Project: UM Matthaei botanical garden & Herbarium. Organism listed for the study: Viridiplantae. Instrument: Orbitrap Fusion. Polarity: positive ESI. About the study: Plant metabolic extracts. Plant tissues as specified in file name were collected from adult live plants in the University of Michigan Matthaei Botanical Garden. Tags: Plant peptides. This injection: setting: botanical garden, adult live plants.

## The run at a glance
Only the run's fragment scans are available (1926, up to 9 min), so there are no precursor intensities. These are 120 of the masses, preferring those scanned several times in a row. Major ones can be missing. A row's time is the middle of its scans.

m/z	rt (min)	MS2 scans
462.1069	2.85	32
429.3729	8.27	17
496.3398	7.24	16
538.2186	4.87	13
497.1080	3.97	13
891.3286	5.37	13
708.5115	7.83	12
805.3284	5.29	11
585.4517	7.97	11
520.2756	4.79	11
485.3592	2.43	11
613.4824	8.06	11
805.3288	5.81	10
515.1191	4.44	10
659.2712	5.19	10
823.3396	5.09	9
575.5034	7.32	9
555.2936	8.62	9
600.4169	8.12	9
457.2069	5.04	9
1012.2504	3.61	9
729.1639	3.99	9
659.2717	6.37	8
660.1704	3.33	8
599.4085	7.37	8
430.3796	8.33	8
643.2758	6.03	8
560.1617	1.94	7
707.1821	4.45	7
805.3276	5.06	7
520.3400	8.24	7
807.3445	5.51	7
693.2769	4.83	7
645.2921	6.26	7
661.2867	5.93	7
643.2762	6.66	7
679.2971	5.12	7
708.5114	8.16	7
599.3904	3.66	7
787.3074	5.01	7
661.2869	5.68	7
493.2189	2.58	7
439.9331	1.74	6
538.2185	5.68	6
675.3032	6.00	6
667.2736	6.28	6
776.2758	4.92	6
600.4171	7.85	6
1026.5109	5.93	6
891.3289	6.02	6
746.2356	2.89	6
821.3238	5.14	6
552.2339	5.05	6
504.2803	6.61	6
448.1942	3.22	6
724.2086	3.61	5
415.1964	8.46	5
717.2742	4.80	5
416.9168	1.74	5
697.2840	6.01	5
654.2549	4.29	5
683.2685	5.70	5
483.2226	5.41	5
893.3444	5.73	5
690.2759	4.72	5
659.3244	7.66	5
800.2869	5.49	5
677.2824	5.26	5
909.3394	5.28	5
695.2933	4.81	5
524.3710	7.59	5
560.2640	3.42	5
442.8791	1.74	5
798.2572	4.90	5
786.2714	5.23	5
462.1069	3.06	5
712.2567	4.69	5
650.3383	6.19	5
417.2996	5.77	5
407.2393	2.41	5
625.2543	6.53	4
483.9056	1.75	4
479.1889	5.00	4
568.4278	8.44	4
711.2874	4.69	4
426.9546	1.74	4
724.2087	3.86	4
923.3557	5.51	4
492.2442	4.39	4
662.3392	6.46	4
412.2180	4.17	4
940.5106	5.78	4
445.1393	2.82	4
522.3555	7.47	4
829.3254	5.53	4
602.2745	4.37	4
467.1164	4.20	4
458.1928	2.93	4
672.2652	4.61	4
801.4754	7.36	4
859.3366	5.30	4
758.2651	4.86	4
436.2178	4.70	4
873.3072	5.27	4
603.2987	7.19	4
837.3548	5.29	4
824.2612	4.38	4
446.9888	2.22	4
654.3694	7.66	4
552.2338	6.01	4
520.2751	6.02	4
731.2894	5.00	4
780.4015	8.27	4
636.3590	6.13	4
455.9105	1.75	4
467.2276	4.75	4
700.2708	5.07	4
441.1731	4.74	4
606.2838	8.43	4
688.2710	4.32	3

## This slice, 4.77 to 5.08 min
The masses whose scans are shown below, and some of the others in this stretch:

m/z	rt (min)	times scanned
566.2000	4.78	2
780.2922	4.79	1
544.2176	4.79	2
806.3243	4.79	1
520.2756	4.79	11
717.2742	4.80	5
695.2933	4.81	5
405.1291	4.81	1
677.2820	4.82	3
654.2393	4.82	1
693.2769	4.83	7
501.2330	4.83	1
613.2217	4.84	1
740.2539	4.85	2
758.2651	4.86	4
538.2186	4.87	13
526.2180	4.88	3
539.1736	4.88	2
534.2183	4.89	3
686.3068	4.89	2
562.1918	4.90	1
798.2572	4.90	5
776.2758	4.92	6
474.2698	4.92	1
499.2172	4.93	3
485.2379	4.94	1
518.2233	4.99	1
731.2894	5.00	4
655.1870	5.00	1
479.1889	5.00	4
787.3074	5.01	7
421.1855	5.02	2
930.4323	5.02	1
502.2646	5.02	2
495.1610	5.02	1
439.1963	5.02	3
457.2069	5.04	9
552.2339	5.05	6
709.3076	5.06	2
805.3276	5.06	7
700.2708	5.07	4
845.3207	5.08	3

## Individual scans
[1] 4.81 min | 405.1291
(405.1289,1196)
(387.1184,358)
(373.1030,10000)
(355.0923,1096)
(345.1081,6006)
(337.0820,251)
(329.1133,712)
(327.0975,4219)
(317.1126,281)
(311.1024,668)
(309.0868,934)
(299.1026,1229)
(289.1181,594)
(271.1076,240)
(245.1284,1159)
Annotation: Likely formula C19H20N2O8 ([M+H]+, ion C19H21N2O8+).
Annotated peaks: m/z 405.1289 precursor; m/z 373.1030 C18H17N2O7+; m/z 355.0923 C18H15N2O6+; m/z 345.1081 C17H17N2O6+; m/z 329.1133 C17H17N2O5+; m/z 327.0975 C17H15N2O5+; m/z 311.1024 C17H15N2O4+; m/z 309.0868 C17H13N2O4+; m/z 299.1026 C16H15N2O4+; m/z 289.1181 C15H17N2O4+; m/z 245.1284 C14H17N2O2+

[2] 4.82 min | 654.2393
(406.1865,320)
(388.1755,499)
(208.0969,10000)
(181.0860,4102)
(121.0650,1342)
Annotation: Likely formula C30H39NO15 ([M+H]+, ion C30H40NO15+).
Annotated peaks: m/z 388.1755 C21H26NO6+; m/z 208.0969 C11H14NO3+; m/z 181.0860 C10H13O3+; m/z 121.0650 C8H9O+
Ranked candidates for C30H39NO15 [M+H]+: C=CC1C(OC2OC(COC(=O)CC(=O)O)C(O)C(O)C2O)OC=C(C(=O)OC)C1CC1NCCc2cc(OC)c(OC)c(O)c21 (in silico) (0.11); C=CC1C(OC2OC(COC(=O)CC(=O)O)C(O)C(O)C2O)OC=C(C(=O)OC)C1CC1NCCc2c1cc(OC)c(OC)c2O (in silico) (0.08); other (0.81)

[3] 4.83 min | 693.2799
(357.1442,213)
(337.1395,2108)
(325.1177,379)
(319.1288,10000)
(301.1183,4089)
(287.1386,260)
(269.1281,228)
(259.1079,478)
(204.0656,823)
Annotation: Tentative composition C35H41N4O11+. Class: Tetrapyrroles and derivatives.
Annotated peaks: m/z 337.1395 C16H21N2O6+; m/z 319.1288 C16H19N2O5+; m/z 301.1183 C16H17N2O4+; m/z 259.1079 C14H15N2O3+; m/z 204.0656 C11H10NO3+

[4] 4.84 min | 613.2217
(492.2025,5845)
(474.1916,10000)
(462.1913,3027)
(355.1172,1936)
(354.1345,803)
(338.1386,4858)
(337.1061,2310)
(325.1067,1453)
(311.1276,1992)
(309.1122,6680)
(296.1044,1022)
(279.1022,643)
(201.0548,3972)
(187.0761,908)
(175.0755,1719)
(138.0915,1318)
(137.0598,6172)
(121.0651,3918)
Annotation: Likely formula C31H36N2O9S ([M+H]+, ion C31H37N2O9S+).
Annotated peaks: m/z 492.2025 C28H30NO7+; m/z 474.1916 C28H28NO6+; m/z 462.1913 C27H28NO6+; m/z 354.1345 C20H20NO5+; m/z 338.1386 C20H20NO4+; m/z 187.0761 C12H11O2+; m/z 175.0755 C11H11O2+; m/z 138.0915 C8H12NO+; m/z 137.0598 C8H9O2+; m/z 121.0651 C8H9O+

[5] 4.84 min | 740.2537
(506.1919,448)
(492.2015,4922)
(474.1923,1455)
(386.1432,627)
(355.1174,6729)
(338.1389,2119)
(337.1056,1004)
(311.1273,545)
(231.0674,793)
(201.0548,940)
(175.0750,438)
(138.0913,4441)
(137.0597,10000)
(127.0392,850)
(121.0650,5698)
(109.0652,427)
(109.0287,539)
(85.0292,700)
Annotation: Tentative composition C37H42NO15+. This ion alone may not settle the call.
Annotated peaks: m/z 492.2015 C28H30NO7+; m/z 474.1923 C28H28NO6+; m/z 355.1174 C20H19O6+; m/z 338.1389 C20H20NO4+; m/z 311.1273 C19H19O4+; m/z 201.0548 C12H9O3+; m/z 175.0750 C11H11O2+; m/z 138.0913 C8H12NO+; m/z 137.0597 C8H9O2+; m/z 127.0392 C6H7O3+; m/z 121.0650 C8H9O+; m/z 109.0652 C7H9O+; m/z 109.0287 C6H5O2+; m/z 85.0292 C4H5O2+

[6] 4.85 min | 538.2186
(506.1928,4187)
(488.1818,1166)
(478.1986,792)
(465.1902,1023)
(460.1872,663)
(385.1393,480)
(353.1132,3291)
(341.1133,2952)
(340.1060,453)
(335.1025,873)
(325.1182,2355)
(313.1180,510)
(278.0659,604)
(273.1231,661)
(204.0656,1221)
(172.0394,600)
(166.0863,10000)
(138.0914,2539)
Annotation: Likely formula C28H31N3O8 ([M+H]+, ion C28H32N3O8+).
Annotated peaks: m/z 506.1928 C27H28N3O7+; m/z 488.1818 C27H26N3O6+; m/z 478.1986 C26H28N3O6+; m/z 460.1872 C26H26N3O5+; m/z 385.1393 C20H21N2O6+; m/z 353.1132 C19H17N2O5+; m/z 341.1133 C18H17N2O5+; m/z 335.1025 C19H15N2O4+; m/z 325.1182 C18H17N2O4+; m/z 313.1180 C17H17N2O4+; m/z 278.0659 C13H12NO6+; m/z 273.1231 C15H17N2O3+; m/z 204.0656 C11H10NO3+; m/z 172.0394 C10H6NO2+; m/z 166.0863 C9H12NO2+; m/z 138.0914 C8H12NO+

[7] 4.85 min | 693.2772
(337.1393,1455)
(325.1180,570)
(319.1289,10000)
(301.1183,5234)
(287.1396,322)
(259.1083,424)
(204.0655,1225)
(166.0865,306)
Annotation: Tentative composition C35H41N4O11+. Class: Tetrapyrroles and derivatives.
Annotated peaks: m/z 337.1393 C16H21N2O6+; m/z 325.1180 C18H17N2O4+; m/z 319.1289 C16H19N2O5+; m/z 301.1183 C16H17N2O4+; m/z 259.1083 C14H15N2O3+; m/z 204.0655 C11H10NO3+

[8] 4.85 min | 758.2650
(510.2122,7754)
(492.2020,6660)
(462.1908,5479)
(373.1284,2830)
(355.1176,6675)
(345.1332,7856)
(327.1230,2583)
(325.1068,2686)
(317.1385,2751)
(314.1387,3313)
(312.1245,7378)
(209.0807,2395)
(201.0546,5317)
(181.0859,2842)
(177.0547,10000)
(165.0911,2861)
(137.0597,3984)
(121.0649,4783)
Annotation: Likely formula C37H43NO16 ([M+H]+, ion C37H44NO16+).
Annotated peaks: m/z 510.2122 C28H32NO8+; m/z 492.2020 C28H30NO7+; m/z 462.1908 C27H28NO6+; m/z 373.1284 C20H21O7+; m/z 355.1176 C20H19O6+; m/z 345.1332 C19H21O6+; m/z 327.1230 C19H19O5+; m/z 325.1068 C19H17O5+; m/z 317.1385 C18H21O5+; m/z 314.1387 C18H20NO4+; m/z 209.0807 C11H13O4+; m/z 201.0546 C12H9O3+; m/z 181.0859 C10H13O3+; m/z 177.0547 C10H9O3+; m/z 165.0911 C10H13O2+; m/z 137.0597 C8H9O2+; m/z 121.0649 C8H9O+

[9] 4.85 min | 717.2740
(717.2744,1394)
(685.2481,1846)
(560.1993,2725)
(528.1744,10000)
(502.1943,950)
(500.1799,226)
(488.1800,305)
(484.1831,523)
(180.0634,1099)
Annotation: Likely formula C35H42N4O11 ([M+Na]+, ion C35H42N4NaO11+). Class: Tetrapyrroles and derivatives. This ion alone may not settle the call.
Annotated peaks: m/z 717.2744 precursor; m/z 685.2481 C34H38N4NaO10+; m/z 528.1744 C27H27N3NaO7+; m/z 502.1943 C26H29N3NaO6+; m/z 484.1831 C22H30NO11+; m/z 180.0634 C7H11NNaO3+

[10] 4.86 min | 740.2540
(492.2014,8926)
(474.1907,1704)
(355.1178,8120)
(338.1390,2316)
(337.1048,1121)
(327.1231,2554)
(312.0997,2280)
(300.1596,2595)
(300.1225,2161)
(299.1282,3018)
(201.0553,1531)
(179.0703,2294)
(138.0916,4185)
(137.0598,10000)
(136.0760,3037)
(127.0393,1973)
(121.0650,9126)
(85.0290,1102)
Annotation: Appears at about the same time as scan 8, and the two masses fit one molecule, C37H43NO16, as [M+H]+ there and [M+H-H2O]+ here. The ion is then C37H42NO15+.
Annotated peaks: m/z 492.2014 C28H30NO7+; m/z 474.1907 C28H28NO6+; m/z 355.1178 C20H19O6+; m/z 338.1390 C20H20NO4+; m/z 327.1231 C19H19O5+; m/z 312.0997 C18H16O5+•; m/z 300.1596 C18H22NO3+; m/z 299.1282 C18H19O4+; m/z 201.0553 C12H9O3+; m/z 179.0703 C10H11O3+; m/z 138.0916 C8H12NO+; m/z 137.0598 C8H9O2+; m/z 136.0760 C8H10NO+; m/z 127.0393 C6H7O3+; m/z 121.0650 C8H9O+; m/z 85.0290 C4H5O2+

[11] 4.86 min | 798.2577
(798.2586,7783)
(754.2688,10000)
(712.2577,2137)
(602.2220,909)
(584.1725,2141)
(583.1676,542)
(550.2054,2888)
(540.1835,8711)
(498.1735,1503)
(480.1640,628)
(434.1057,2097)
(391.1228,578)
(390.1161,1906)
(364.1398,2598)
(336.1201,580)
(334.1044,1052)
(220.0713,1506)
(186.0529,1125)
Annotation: Likely formula C37H45NO17 ([M+Na]+, ion C37H45NNaO17+).
Annotated peaks: m/z 798.2586 precursor; m/z 754.2688 C36H45NNaO15+; m/z 712.2577 C34H43NNaO14+; m/z 602.2220 C28H37NNaO12+; m/z 584.1725 C24H33NaO15+•; m/z 583.1676 C26H31O15+; m/z 550.2054 C28H33NNaO9+; m/z 540.1835 C26H31NNaO10+; m/z 498.1735 C24H29NNaO9+; m/z 480.1640 C24H27NNaO8+; m/z 434.1057 C18H21NNaO10+; m/z 391.1228 C14H24NaO11+; m/z 390.1161 C17H21NNaO8+; m/z 364.1398 C18H22NO7+; m/z 336.1201 C18H19NNaO4+; m/z 334.1044 C17H18O7+•; m/z 220.0713 C10H13NaO4+•; m/z 186.0529 C9H9NNaO2+

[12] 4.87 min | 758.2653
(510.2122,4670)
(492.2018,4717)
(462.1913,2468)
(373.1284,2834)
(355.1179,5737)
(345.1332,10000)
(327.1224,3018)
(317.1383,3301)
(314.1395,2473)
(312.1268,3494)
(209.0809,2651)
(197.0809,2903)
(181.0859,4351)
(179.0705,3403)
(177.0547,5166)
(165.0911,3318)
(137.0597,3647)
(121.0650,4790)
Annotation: Likely formula C37H43NO16 ([M+H]+, ion C37H44NO16+).
Annotated peaks: m/z 510.2122 C28H32NO8+; m/z 492.2018 C28H30NO7+; m/z 462.1913 C27H28NO6+; m/z 373.1284 C20H21O7+; m/z 355.1179 C20H19O6+; m/z 345.1332 C19H21O6+; m/z 327.1224 C19H19O5+; m/z 317.1383 C18H21O5+; m/z 314.1395 C18H20NO4+; m/z 209.0809 C11H13O4+; m/z 197.0809 C10H13O4+; m/z 181.0859 C10H13O3+; m/z 179.0705 C10H11O3+; m/z 177.0547 C10H9O3+; m/z 165.0911 C10H13O2+; m/z 137.0597 C8H9O2+; m/z 121.0650 C8H9O+

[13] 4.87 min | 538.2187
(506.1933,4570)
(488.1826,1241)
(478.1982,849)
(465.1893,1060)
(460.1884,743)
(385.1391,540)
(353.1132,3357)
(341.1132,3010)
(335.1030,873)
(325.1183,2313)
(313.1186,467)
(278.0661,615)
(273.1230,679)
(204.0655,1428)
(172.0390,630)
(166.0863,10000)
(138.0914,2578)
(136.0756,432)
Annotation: Likely formula C28H31N3O8 ([M+H]+, ion C28H32N3O8+).
Annotated peaks: m/z 506.1933 C27H28N3O7+; m/z 488.1826 C27H26N3O6+; m/z 478.1982 C26H28N3O6+; m/z 465.1893 C25H27N3O6+•; m/z 385.1391 C20H21N2O6+; m/z 353.1132 C19H17N2O5+; m/z 341.1132 C18H17N2O5+; m/z 335.1030 C19H15N2O4+; m/z 325.1183 C18H17N2O4+; m/z 313.1186 C17H17N2O4+; m/z 278.0661 C13H12NO6+; m/z 273.1230 C15H17N2O3+; m/z 204.0655 C11H10NO3+; m/z 172.0390 C10H6NO2+; m/z 166.0863 C9H12NO2+; m/z 138.0914 C8H12NO+; m/z 136.0756 C8H10NO+

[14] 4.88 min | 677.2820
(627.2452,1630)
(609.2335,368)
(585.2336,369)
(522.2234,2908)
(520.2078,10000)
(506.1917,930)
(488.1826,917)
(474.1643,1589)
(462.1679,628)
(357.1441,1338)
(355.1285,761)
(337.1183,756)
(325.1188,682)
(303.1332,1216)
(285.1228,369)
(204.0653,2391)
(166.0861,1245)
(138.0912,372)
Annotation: Likely formula C35H40N4O10 ([M+H]+, ion C35H41N4O10+). Class: Tetrapyrroles and derivatives.
Annotated peaks: m/z 627.2452 C34H35N4O8+; m/z 522.2234 C28H32N3O7+; m/z 520.2078 C28H30N3O7+; m/z 506.1917 C27H28N3O7+; m/z 488.1826 C27H26N3O6+; m/z 474.1643 C23H26N2O9+•; m/z 357.1441 C19H21N2O5+; m/z 355.1285 C19H19N2O5+; m/z 337.1183 C19H17N2O4+; m/z 325.1188 C18H17N2O4+; m/z 204.0653 C11H10NO3+; m/z 166.0861 C9H12NO2+
Ranked candidates for C35H40N4O10 [M+H]+: Ep-PxB-3, COC(=O)C1C(=O)c2c([nH]c(Cc3[nH]c(C=O)c(C)c3CCO)c2C)C1c1[nH]c(C=C2NC(=O)C(C(O)CO)=C2C)c(C)c1CCC(=O)O (in silico) (0.11); other (0.89)

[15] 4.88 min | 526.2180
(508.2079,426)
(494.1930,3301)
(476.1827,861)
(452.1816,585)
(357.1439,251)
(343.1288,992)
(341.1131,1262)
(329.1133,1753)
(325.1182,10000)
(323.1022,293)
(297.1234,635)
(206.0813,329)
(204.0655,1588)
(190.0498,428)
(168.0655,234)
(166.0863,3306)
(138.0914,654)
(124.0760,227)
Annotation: Likely formula C27H31N3O8 ([M+H]+, ion C27H32N3O8+). Class: Tetrapyrroles and derivatives.
Annotated peaks: m/z 508.2079 C27H30N3O7+; m/z 494.1930 C26H28N3O7+; m/z 476.1827 C26H26N3O6+; m/z 452.1816 C24H26N3O6+; m/z 343.1288 C18H19N2O5+; m/z 341.1131 C18H17N2O5+; m/z 329.1133 C17H17N2O5+; m/z 325.1182 C18H17N2O4+; m/z 297.1234 C17H17N2O3+; m/z 204.0655 C11H10NO3+; m/z 190.0498 C10H8NO3+; m/z 166.0863 C9H12NO2+; m/z 138.0914 C8H12NO+

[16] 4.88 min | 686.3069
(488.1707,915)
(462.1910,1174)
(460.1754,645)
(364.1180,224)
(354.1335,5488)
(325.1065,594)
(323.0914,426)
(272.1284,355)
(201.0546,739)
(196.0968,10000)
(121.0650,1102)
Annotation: Low-mass fragments fit 121.0650 C8H9O+. Formula candidates: C38H44N3O9+, score 0.19.

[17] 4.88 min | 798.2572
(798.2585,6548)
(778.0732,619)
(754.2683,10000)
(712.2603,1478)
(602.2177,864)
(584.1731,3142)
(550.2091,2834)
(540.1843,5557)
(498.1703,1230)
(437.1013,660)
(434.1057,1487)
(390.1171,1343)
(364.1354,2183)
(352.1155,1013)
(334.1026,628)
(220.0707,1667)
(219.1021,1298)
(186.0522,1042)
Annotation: Likely formula C37H45NO17 ([M+Na]+, ion C37H45NNaO17+).
Annotated peaks: m/z 798.2585 precursor; m/z 754.2683 C36H45NNaO15+; m/z 584.1731 C27H31NNaO12+; m/z 550.2091 C30H32NO9+; m/z 540.1843 C26H31NNaO10+; m/z 498.1703 C21H31NaO12+•; m/z 434.1057 C18H21NNaO10+; m/z 390.1171 C17H21NNaO8+; m/z 352.1155 C18H19NNaO5+; m/z 220.0707 C10H13NaO4+•; m/z 219.1021 C13H15O3+; m/z 186.0522 C9H9NNaO2+

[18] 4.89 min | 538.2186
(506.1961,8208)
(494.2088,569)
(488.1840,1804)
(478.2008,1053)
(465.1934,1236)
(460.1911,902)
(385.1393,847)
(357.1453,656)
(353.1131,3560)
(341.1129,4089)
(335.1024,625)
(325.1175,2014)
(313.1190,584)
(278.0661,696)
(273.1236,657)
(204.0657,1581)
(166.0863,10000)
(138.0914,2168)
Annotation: Likely formula C28H31N3O8 ([M+H]+, ion C28H32N3O8+).
Annotated peaks: m/z 385.1393 C20H21N2O6+; m/z 357.1453 C19H21N2O5+; m/z 353.1131 C19H17N2O5+; m/z 341.1129 C18H17N2O5+; m/z 335.1024 C19H15N2O4+; m/z 313.1190 C17H17N2O4+; m/z 278.0661 C13H12NO6+; m/z 273.1236 C15H17N2O3+; m/z 204.0657 C11H10NO3+; m/z 166.0863 C9H12NO2+; m/z 138.0914 C8H12NO+

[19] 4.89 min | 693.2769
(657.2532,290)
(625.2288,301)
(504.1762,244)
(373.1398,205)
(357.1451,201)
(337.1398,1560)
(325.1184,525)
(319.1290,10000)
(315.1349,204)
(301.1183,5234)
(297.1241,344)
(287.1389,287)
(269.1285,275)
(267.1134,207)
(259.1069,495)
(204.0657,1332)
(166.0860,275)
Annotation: Likely formula C35H40N4O11 ([M+H]+, ion C35H41N4O11+). Class: Tetrapyrroles and derivatives.
Annotated peaks: m/z 337.1398 C16H21N2O6+; m/z 325.1184 C18H17N2O4+; m/z 319.1290 C16H19N2O5+; m/z 301.1183 C16H17N2O4+; m/z 204.0657 C11H10NO3+
Ranked candidates for C35H40N4O11 [M+H]+: COC(=O)C1C(=O)c2c([nH]c(Cc3[nH]c(C=O)c(C)c3CCO)c2C)C1c1[nH]c(C=C2NC(=O)C(C(O)CO)=C2CO)c(C)c1CCC(=O)O (in silico) (0.11); other (0.89)

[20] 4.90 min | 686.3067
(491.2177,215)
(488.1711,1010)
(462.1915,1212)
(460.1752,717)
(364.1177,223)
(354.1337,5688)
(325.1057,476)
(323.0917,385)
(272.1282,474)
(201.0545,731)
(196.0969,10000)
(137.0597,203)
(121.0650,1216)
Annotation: Low-mass fragments fit 121.0650 C8H9O+. Formula candidates: C38H44N3O9+, score 0.12.

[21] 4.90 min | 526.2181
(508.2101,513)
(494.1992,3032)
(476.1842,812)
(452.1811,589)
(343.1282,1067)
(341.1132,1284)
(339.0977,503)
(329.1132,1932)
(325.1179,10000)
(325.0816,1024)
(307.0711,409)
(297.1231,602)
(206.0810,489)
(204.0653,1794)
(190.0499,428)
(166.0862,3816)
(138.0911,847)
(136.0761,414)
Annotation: Likely formula C27H31N3O8 ([M+H]+, ion C27H32N3O8+). Class: Tetrapyrroles and derivatives.
Annotated peaks: m/z 508.2101 C27H30N3O7+; m/z 452.1811 C24H26N3O6+; m/z 341.1132 C18H17N2O5+; m/z 339.0977 C18H15N2O5+; m/z 329.1132 C17H17N2O5+; m/z 325.1179 C18H17N2O4+; m/z 325.0816 C17H13N2O5+; m/z 307.0711 C17H11N2O4+; m/z 297.1231 C17H17N2O3+; m/z 206.0810 C11H12NO3+; m/z 204.0653 C11H10NO3+; m/z 190.0499 C10H8NO3+; m/z 166.0862 C9H12NO2+; m/z 138.0911 C8H12NO+; m/z 136.0761 C8H10NO+

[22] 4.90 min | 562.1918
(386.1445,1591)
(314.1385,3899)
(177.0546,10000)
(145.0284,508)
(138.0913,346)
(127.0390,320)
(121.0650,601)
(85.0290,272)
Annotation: Composition C27H32NO12+; not identified further. Class: Organooxygen compounds.
Annotated peaks: m/z 386.1445 C17H24NO9+; m/z 314.1385 C18H20NO4+; m/z 177.0546 C10H9O3+; m/z 145.0284 C9H5O2+; m/z 121.0650 C8H9O+

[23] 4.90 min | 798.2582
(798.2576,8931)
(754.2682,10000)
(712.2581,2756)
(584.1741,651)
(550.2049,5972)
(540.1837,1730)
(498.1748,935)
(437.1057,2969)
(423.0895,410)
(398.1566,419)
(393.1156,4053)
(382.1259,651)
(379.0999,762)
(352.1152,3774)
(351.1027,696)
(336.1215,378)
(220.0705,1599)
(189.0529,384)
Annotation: Likely formula C37H45NO17 ([M+Na]+, ion C37H45NNaO17+). Class: Lignan glycosides.
Annotated peaks: m/z 798.2576 precursor; m/z 754.2682 C36H45NNaO15+; m/z 712.2581 C34H43NNaO14+; m/z 584.1741 C27H31NNaO12+; m/z 550.2049 C28H33NNaO9+; m/z 540.1837 C26H31NNaO10+; m/z 498.1748 C24H29NNaO9+; m/z 437.1057 C18H22NaO11+; m/z 393.1156 C17H22NaO9+; m/z 382.1259 C19H21NNaO6+; m/z 379.0999 C16H20NaO9+; m/z 352.1152 C18H19NNaO5+; m/z 351.1027 C24H15O3+; m/z 220.0705 C10H13NaO4+•

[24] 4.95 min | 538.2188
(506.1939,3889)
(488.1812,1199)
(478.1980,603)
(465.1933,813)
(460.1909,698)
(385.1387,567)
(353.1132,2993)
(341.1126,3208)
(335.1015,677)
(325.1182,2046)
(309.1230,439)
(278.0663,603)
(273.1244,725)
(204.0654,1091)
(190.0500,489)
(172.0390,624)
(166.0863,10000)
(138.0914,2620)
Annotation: Likely formula C28H31N3O8 ([M+H]+, ion C28H32N3O8+).
Annotated peaks: m/z 506.1939 C27H28N3O7+; m/z 488.1812 C27H26N3O6+; m/z 478.1980 C26H28N3O6+; m/z 353.1132 C19H17N2O5+; m/z 341.1126 C18H17N2O5+; m/z 325.1182 C18H17N2O4+; m/z 309.1230 C18H17N2O3+; m/z 278.0663 C13H12NO6+; m/z 273.1244 C15H17N2O3+; m/z 204.0654 C11H10NO3+; m/z 190.0500 C10H8NO3+; m/z 172.0390 C10H6NO2+; m/z 166.0863 C9H12NO2+; m/z 138.0914 C8H12NO+

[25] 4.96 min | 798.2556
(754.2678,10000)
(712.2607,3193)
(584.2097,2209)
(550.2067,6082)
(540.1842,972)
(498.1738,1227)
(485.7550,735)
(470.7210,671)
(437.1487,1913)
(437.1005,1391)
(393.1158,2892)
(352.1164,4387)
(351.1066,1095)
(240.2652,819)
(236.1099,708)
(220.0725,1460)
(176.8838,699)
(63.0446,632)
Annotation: Likely formula C37H45NO17 ([M+Na]+, ion C37H45NNaO17+). This scan alone may not settle the call.
Annotated peaks: m/z 754.2678 C36H45NNaO15+; m/z 584.2097 C28H35NNaO11+; m/z 540.1842 C26H31NNaO10+; m/z 498.1738 C24H29NNaO9+; m/z 437.1487 C24H23NO7+•; m/z 437.1005 C25H18NaO6+; m/z 393.1158 C17H22NaO9+; m/z 352.1164 C18H19NNaO5+; m/z 351.1066 C15H20NaO8+; m/z 220.0725 C12H12O4+•; m/z 63.0446 C2H7O2+

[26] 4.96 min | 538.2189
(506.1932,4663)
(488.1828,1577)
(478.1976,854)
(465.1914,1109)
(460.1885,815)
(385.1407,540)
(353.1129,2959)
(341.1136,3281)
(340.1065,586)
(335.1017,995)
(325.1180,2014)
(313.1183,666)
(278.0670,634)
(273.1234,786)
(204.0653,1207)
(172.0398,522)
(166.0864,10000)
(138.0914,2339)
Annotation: Likely formula C28H31N3O8 ([M+H]+, ion C28H32N3O8+).
Annotated peaks: m/z 506.1932 C27H28N3O7+; m/z 488.1828 C27H26N3O6+; m/z 478.1976 C26H28N3O6+; m/z 465.1914 C27H29O7+; m/z 385.1407 C20H21N2O6+; m/z 353.1129 C19H17N2O5+; m/z 341.1136 C18H17N2O5+; m/z 325.1180 C18H17N2O4+; m/z 313.1183 C17H17N2O4+; m/z 278.0670 C13H12NO6+; m/z 273.1234 C15H17N2O3+; m/z 204.0653 C11H10NO3+; m/z 172.0398 C10H6NO2+; m/z 166.0864 C9H12NO2+; m/z 138.0914 C8H12NO+

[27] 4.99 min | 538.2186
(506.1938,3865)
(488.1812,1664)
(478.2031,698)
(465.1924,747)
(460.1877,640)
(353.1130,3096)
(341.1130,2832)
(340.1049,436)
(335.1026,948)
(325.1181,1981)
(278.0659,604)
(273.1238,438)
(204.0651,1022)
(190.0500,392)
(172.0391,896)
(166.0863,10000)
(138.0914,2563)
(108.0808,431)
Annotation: Likely formula C28H31N3O8 ([M+H]+, ion C28H32N3O8+).
Annotated peaks: m/z 506.1938 C27H28N3O7+; m/z 488.1812 C27H26N3O6+; m/z 465.1924 C27H29O7+; m/z 460.1877 C26H26N3O5+; m/z 353.1130 C19H17N2O5+; m/z 341.1130 C18H17N2O5+; m/z 335.1026 C19H15N2O4+; m/z 325.1181 C18H17N2O4+; m/z 278.0659 C13H12NO6+; m/z 273.1238 C15H17N2O3+; m/z 204.0651 C11H10NO3+; m/z 172.0391 C10H6NO2+; m/z 166.0863 C9H12NO2+; m/z 138.0914 C8H12NO+; m/z 108.0808 C7H10N+

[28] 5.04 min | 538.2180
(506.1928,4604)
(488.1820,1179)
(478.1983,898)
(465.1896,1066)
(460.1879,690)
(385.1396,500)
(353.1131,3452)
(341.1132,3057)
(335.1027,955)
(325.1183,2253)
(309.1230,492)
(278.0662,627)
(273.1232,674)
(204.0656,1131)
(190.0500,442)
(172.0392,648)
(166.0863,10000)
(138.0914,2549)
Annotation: Likely formula C28H31N3O8 ([M+H]+, ion C28H32N3O8+).
Annotated peaks: m/z 506.1928 C27H28N3O7+; m/z 488.1820 C27H26N3O6+; m/z 478.1983 C26H28N3O6+; m/z 465.1896 C25H27N3O6+•; m/z 460.1879 C26H26N3O5+; m/z 385.1396 C20H21N2O6+; m/z 353.1131 C19H17N2O5+; m/z 341.1132 C18H17N2O5+; m/z 335.1027 C19H15N2O4+; m/z 325.1183 C18H17N2O4+; m/z 309.1230 C18H17N2O3+; m/z 278.0662 C13H12NO6+; m/z 273.1232 C15H17N2O3+; m/z 204.0656 C11H10NO3+; m/z 190.0500 C10H8NO3+; m/z 172.0392 C10H6NO2+; m/z 166.0863 C9H12NO2+; m/z 138.0914 C8H12NO+

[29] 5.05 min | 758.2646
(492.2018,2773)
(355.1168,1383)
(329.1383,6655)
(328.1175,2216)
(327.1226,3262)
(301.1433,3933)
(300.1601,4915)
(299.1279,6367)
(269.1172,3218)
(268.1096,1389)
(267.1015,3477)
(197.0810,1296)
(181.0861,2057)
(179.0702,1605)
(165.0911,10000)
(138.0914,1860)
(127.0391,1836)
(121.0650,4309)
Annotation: Tentative composition C37H44NO16+.
Annotated peaks: m/z 492.2018 C28H30NO7+; m/z 329.1383 C19H21O5+; m/z 328.1175 C18H18NO5+; m/z 327.1226 C19H19O5+; m/z 301.1433 C18H21O4+; m/z 300.1601 C18H22NO3+; m/z 299.1279 C18H19O4+; m/z 269.1172 C17H17O3+; m/z 268.1096 C17H16O3+•; m/z 267.1015 C17H15O3+; m/z 197.0810 C10H13O4+; m/z 181.0861 C10H13O3+; m/z 179.0702 C10H11O3+; m/z 165.0911 C10H13O2+; m/z 138.0914 C8H12NO+; m/z 127.0391 C6H7O3+; m/z 121.0650 C8H9O+

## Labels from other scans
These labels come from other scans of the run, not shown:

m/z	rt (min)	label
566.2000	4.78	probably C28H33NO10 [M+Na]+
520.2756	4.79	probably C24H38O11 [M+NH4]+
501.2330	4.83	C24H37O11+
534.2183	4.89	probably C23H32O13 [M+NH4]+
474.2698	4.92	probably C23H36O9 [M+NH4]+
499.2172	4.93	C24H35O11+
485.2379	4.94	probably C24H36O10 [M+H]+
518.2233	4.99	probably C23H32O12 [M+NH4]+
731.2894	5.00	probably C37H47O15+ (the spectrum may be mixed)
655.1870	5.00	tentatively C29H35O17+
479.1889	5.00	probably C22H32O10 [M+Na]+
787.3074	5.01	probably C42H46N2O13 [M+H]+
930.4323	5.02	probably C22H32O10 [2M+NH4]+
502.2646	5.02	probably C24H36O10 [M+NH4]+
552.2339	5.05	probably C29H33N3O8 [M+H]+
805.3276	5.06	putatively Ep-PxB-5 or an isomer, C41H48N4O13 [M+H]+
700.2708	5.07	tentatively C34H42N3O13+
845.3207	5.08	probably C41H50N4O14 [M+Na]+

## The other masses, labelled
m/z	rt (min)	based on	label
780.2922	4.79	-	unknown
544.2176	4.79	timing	probably [M+H]+ of the molecule that gives 566.2000 (C28H33NO10)
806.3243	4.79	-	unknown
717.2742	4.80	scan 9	probably C35H42N4O11 [M+Na]+
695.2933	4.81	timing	probably [M+H]+ of the molecule that gives 717.2742 (C35H42N4O11)
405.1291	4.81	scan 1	probably C19H20N2O8 [M+H]+
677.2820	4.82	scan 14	probably C35H40N4O10 [M+H]+
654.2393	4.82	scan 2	probably C30H39NO15 [M+H]+
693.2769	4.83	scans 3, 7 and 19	probably C35H40N4O11 [M+H]+
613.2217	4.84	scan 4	probably C31H36N2O9S [M+H]+
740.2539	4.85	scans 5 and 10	tentatively C37H42NO15+
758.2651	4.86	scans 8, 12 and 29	probably C37H43NO16 [M+H]+
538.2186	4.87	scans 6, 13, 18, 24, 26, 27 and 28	probably C28H31N3O8 [M+H]+
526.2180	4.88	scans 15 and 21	probably C27H31N3O8 [M+H]+
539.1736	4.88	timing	probably [M+Na]+ of the molecule that gives 534.2183 (C23H32O13)
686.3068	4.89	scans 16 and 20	unknown
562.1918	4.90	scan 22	C27H32NO12+
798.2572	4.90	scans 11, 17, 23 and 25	probably C37H45NO17 [M+Na]+
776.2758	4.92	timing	probably [M+H]+ of the molecule that gives 798.2572 (C37H45NO17)
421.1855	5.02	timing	probably [M+H-2H2O]+ of the molecule that gives 930.4323 (C22H32O10)
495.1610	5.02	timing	probably [M+K]+ of the molecule that gives 479.1889 (C22H32O10)
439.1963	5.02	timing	probably [M+H-H2O]+ of the molecule that gives 930.4323 (C22H32O10)
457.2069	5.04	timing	probably [M+H]+ of the molecule that gives 479.1889 (C22H32O10)
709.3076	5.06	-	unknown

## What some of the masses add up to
- At 4.78 min, 2 masses probably come from one molecule, C28H33NO10: 566.2000 [M+Na]+ and 544.2176 [M+H]+.
- At 4.80 min, 2 masses probably come from one molecule, C35H42N4O11: 717.2742 [M+Na]+ and 695.2933 [M+H]+.
- At 4.89 min, 2 masses probably come from one molecule, C23H32O13: 534.2183 [M+NH4]+ and 539.1736 [M+Na]+.
- At 4.90 min, 2 masses probably come from one molecule, C37H45NO17: 798.2572 [M+Na]+ and 776.2758 [M+H]+.
- At 5.00 min, 3 masses probably come from one molecule, C22H32O10: 479.1889 [M+Na]+, 457.2069 [M+H]+ and 495.1610 [M+K]+.
- At 5.02 min, 3 masses probably come from one molecule, C22H32O10: 930.4323 [2M+NH4]+, 439.1963 [M+H-H2O]+ and 421.1855 [M+H-2H2O]+.